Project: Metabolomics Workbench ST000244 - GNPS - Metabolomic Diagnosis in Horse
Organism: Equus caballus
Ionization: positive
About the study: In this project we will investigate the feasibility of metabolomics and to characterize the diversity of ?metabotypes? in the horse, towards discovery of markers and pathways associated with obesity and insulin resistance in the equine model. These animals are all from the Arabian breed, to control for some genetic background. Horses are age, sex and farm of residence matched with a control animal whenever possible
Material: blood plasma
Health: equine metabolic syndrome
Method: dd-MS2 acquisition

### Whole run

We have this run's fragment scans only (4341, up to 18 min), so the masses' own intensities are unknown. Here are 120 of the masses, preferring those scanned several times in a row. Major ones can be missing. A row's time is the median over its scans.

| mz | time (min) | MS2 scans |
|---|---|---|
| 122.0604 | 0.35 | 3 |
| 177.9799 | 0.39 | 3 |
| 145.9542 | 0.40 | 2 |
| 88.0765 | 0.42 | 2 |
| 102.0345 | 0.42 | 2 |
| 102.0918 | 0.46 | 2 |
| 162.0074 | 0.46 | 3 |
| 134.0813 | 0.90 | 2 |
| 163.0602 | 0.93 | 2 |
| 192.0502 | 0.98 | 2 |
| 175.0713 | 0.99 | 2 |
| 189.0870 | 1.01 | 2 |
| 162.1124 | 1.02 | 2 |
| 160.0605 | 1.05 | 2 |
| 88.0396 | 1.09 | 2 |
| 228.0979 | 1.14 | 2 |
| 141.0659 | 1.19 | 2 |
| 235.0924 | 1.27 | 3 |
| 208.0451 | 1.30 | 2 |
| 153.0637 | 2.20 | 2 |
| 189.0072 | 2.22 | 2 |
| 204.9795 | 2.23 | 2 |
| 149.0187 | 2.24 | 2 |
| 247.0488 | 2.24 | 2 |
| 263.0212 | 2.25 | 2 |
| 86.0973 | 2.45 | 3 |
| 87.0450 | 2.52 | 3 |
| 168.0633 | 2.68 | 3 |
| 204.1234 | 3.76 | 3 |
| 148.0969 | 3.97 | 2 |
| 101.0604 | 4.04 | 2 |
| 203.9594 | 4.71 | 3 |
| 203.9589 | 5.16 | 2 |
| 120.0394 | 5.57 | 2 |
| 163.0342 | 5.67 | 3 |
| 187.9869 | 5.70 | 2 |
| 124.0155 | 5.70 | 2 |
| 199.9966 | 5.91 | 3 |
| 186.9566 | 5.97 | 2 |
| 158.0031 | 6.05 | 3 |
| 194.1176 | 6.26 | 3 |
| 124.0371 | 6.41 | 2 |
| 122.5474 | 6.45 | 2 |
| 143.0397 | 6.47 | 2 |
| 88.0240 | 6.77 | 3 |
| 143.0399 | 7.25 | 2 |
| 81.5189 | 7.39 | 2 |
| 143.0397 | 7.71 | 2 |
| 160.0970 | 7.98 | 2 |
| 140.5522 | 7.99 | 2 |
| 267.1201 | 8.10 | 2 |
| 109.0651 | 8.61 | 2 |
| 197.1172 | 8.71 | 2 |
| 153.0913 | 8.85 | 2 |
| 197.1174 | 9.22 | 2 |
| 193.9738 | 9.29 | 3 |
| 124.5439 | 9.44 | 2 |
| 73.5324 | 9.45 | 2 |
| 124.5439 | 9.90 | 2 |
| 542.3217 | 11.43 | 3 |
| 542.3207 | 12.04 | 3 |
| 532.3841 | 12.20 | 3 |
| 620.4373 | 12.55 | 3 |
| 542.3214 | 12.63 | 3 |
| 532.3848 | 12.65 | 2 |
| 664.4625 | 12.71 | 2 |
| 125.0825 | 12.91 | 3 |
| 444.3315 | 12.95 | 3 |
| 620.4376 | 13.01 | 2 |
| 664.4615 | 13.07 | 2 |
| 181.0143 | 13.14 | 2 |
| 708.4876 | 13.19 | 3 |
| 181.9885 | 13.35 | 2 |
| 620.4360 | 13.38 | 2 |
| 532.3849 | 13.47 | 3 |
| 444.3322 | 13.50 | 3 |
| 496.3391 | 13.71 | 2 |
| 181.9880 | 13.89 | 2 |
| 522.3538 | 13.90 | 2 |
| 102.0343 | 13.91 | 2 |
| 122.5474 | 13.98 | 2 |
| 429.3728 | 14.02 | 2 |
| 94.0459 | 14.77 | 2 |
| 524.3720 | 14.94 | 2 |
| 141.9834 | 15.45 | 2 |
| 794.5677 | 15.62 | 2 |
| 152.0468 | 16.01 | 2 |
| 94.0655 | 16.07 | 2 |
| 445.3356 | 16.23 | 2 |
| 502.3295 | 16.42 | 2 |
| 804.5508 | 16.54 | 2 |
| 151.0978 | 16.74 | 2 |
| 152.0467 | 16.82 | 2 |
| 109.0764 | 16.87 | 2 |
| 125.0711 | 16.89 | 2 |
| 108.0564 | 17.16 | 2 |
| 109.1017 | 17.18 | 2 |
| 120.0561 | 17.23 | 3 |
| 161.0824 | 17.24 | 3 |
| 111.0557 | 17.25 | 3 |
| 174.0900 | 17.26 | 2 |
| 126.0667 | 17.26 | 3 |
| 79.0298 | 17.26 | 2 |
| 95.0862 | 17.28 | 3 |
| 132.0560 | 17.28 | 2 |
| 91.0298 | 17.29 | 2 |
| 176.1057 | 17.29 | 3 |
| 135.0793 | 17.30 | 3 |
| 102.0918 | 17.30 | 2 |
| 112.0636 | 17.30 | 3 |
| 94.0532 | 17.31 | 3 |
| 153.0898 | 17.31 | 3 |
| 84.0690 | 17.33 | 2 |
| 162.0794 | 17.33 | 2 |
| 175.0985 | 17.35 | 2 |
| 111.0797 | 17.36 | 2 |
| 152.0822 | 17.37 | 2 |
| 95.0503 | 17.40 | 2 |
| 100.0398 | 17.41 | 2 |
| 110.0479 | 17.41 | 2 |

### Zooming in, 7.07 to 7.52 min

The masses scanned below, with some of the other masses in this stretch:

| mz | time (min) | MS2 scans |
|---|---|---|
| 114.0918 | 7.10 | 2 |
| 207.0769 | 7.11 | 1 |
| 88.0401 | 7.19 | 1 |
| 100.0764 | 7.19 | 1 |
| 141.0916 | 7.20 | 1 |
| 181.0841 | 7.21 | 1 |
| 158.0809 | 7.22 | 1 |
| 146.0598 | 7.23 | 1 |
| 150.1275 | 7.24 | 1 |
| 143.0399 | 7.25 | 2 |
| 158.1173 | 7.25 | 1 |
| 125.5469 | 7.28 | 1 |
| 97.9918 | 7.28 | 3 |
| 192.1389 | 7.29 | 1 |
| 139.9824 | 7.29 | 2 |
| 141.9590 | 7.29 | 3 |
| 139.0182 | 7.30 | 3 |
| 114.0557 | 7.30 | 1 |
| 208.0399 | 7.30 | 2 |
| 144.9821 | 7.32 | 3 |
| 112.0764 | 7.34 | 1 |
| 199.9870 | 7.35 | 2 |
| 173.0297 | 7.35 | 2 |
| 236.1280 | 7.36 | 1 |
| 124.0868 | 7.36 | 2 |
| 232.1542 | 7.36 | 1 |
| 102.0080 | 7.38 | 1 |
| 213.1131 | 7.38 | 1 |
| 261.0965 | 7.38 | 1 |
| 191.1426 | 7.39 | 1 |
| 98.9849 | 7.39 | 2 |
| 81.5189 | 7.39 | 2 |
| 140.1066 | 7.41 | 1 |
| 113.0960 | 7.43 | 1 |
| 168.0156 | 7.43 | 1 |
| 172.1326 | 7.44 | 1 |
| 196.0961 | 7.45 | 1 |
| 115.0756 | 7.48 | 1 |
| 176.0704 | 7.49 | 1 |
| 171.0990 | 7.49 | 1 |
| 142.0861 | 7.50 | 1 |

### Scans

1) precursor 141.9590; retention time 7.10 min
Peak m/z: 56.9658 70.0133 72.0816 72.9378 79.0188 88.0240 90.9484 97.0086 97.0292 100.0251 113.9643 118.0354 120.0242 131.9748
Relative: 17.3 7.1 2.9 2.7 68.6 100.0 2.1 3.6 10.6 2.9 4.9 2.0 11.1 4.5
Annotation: No annotation.

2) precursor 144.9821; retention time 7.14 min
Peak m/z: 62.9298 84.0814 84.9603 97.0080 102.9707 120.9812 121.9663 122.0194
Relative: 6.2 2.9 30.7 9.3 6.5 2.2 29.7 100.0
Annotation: Likely inorganic or metal-containing ion. Estimated probability 0.80.

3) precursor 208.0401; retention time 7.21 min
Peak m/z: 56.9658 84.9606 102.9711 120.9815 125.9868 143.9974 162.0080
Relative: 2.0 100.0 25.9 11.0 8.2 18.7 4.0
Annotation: Probably not a sample metabolite as such: calcium adduct ion, CaC7H10N3O2+. Estimated probability 0.80.

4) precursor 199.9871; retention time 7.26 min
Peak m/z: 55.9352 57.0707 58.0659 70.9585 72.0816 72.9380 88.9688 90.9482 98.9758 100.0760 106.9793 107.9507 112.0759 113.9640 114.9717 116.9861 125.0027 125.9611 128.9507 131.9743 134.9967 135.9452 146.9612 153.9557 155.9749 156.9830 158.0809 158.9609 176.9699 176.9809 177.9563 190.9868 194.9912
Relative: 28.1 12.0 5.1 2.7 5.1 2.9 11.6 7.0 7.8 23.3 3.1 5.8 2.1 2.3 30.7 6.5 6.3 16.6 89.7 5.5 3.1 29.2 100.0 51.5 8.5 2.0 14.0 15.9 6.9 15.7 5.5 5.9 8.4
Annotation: Likely inorganic or metal-containing ion. Estimated probability 0.80.

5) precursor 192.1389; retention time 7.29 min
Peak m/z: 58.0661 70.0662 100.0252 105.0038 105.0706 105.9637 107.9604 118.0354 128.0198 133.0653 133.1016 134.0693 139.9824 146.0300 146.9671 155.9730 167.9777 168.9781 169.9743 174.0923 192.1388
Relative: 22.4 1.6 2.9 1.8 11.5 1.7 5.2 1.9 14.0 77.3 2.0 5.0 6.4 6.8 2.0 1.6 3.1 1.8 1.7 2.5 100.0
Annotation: Ion formula C12H18NO+; adduct and structure open. Estimated probability 0.91.
Peak formulas, by exact mass:
- 192.1388: C12H18NO+ (precursor)
- 133.0653: C9H9O+ (C3H9N lost)
- 105.0706: C8H9+ (C4H9NO lost)
- 58.0661: C3H8N+ (C9H10O lost)

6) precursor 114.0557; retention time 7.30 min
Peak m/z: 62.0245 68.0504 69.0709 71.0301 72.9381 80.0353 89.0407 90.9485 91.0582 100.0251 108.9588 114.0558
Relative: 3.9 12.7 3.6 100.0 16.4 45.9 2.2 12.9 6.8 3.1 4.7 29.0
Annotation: Precursor loses CH2O2 to 68.0504. Low-mass fragments fit 68.0504 C4H6N+.

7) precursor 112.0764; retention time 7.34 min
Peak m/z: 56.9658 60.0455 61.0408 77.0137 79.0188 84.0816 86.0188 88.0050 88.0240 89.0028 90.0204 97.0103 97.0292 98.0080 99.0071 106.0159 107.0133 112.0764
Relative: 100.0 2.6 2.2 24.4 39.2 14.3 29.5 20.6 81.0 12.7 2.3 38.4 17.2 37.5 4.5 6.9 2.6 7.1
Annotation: Tentative composition C6H10NO+. Much of the strong signal is not assigned to this ion.

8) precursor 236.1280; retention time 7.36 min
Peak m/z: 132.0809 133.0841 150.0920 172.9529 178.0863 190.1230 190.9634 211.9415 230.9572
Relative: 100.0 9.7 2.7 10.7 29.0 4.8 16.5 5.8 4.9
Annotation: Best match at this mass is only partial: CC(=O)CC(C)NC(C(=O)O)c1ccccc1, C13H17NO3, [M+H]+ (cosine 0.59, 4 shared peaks). Tentative formulas, best first: C13H18NO3+, score 0.86. The first would be C13H17NO3 as [M+H]+. Assuming C13H18NO3+: assigned product ions: 190.1230 C12H16NO+, 178.0863 C10H12NO2+, 132.0809 C9H10N+.

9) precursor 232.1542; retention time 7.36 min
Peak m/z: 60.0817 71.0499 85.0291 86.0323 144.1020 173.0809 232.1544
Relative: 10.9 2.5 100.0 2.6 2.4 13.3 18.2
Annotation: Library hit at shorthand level: CAR 4:0 | C11H22NO4 | [M]+.
Peak formulas, by exact mass:
- 232.1544: C11H22NO4+ (precursor)
- 173.0809: C8H13O4+ (C3H9N lost)
- 144.1020: C7H14NO2+ (C4H8O2 lost)
- 85.0291: C4H5O2+ (C7H17NO2 lost)
- 71.0499: C4H7O+ (C7H15NO3 lost)
- 60.0817: C3H10N+ (C8H12O4 lost)

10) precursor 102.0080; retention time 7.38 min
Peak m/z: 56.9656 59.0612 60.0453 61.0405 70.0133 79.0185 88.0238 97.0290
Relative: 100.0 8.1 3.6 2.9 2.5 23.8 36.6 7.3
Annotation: Low-mass fragments fit 79.0185 C5H3O+.

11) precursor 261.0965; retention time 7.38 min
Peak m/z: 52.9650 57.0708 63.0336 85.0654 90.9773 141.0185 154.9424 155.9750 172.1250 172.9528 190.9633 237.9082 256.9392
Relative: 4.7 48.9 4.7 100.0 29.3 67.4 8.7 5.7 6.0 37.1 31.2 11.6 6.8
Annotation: Tentative composition C11H17O7+. Estimated probability 0.74.
Ranked candidates:
- 20% Isovalerylglucuronide, CC(C)CC(=O)OC1OC(C(=O)O)C(O)C(O)C1O as [M+H-H2O]+
- 7% CC(C)(C)C(=O)OCC(O)C1OC(=O)C(O)=C1O as [M+H]+
- 4% CC(C)(C)C(=O)OC1=C(O)C(C(O)CO)OC1=O as [M+H]+
- 3% CCCCC(=O)OCC(O)C1OC(=O)C(O)=C1O as [M+H]+
- 66% something else
Peak formulas, by exact mass:
- 141.0185: C6H5O4+ (C5H12O3 lost)
- 85.0654: C5H9O+ (C6H8O6 lost)
- 57.0708: C4H9+

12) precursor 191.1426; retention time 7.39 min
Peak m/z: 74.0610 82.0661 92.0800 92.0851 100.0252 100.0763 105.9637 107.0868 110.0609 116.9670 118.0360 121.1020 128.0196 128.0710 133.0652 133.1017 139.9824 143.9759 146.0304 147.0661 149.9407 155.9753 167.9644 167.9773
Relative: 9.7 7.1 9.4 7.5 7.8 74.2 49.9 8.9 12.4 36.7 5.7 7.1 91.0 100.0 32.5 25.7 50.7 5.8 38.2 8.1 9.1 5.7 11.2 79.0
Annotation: Tentative composition C13H19O+. The call may need more than this one scan. Much of the strong signal is not assigned to this ion.

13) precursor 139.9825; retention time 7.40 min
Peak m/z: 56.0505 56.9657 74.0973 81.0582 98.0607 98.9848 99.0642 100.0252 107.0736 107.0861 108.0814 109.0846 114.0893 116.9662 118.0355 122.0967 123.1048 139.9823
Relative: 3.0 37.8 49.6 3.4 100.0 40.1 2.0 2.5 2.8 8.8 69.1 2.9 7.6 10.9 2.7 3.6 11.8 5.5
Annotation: No annotation.

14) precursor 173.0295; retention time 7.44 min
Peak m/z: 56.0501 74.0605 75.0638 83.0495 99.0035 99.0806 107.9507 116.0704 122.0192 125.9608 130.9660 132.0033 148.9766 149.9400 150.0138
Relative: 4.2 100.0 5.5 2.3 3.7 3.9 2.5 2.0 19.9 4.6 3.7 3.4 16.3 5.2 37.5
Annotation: Likely inorganic or metal-containing ion. A better scan would help confirm this. Estimated probability 0.78.

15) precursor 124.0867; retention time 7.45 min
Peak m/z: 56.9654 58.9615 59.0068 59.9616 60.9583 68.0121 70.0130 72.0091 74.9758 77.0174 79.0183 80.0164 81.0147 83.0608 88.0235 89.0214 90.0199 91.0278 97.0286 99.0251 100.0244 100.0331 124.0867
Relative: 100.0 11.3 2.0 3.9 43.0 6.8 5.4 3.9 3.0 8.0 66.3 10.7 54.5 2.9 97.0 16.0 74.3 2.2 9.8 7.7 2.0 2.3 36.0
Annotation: Tentative composition C6H10N3+. The call may need more than this one scan. Much of the strong signal is not assigned to this ion.

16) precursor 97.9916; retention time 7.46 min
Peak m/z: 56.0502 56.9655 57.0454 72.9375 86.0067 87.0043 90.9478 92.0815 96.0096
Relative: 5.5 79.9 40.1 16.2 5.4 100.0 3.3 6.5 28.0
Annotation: Probably not a sample metabolite as such: magnesium adduct ion, MgC2H4NS+. A better scan would help confirm this. Estimated probability 0.89.

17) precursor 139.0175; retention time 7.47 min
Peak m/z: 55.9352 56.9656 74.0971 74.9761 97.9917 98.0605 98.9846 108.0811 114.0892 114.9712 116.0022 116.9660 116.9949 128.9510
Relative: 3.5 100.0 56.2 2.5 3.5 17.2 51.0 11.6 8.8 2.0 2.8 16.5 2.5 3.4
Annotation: Likely inorganic or metal-containing ion. Estimated probability 0.80.

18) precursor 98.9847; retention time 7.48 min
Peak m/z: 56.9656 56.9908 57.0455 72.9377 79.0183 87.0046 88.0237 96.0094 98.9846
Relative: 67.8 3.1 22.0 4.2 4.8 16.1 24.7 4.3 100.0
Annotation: Tentative composition C2H4KO2+. The call may need more than this one scan. Much of the strong signal is not assigned to this ion.

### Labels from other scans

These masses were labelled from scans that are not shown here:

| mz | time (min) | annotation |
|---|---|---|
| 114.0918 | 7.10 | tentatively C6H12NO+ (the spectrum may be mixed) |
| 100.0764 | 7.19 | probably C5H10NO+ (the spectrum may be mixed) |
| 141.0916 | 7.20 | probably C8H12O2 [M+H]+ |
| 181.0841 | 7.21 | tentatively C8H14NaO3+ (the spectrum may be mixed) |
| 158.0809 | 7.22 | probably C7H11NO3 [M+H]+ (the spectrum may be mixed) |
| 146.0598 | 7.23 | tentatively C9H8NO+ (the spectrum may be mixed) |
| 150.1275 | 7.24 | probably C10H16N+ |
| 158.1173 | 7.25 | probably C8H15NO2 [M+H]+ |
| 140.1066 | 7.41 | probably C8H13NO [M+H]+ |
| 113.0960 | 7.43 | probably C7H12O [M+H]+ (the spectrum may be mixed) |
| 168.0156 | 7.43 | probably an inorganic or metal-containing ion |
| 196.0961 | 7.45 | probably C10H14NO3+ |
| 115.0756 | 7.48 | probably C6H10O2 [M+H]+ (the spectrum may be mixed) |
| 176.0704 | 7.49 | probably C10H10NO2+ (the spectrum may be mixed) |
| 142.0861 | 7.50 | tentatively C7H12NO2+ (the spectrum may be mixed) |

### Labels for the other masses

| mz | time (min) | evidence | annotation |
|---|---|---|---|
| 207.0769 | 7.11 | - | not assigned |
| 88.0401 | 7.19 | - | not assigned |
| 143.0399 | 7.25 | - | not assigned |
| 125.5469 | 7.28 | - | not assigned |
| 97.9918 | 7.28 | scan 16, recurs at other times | probably a magnesium adduct ion (perhaps background, or a peak's tail) |
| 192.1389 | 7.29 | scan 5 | C12H18NO+ |
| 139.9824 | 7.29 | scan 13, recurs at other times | not assigned (perhaps background, or a peak's tail) |
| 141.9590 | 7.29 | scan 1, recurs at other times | not assigned (perhaps background, or a peak's tail) |
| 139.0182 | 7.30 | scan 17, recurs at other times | probably an inorganic or metal-containing ion (perhaps background, or a peak's tail) |
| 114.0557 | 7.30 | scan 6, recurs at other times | not assigned (perhaps background, or a peak's tail) |
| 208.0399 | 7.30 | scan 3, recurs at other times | probably a calcium adduct ion (perhaps background, or a peak's tail) |
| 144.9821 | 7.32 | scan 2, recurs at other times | probably an inorganic or metal-containing ion (perhaps background, or a peak's tail) |
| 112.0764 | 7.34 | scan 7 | tentatively C6H10NO+ (the spectrum may be mixed) |
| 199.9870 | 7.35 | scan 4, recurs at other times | probably an inorganic or metal-containing ion (perhaps background, or a peak's tail) |
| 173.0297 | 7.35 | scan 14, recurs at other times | probably an inorganic or metal-containing ion (perhaps background, or a peak's tail) |
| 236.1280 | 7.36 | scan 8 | not assigned |
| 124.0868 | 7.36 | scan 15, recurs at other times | tentatively C6H10N3+ (the spectrum may be mixed) (perhaps background, or a peak's tail) |
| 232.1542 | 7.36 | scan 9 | putatively CAR 4:0, C11H22NO4 [M]+ |
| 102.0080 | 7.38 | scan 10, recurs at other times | not assigned (perhaps background, or a peak's tail) |
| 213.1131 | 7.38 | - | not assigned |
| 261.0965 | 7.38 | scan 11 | tentatively C11H17O7+ |
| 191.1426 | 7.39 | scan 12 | tentatively C13H19O+ (the spectrum may be mixed) |
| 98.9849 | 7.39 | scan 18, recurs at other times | tentatively C2H4KO2+ (the spectrum may be mixed) (perhaps background, or a peak's tail) |
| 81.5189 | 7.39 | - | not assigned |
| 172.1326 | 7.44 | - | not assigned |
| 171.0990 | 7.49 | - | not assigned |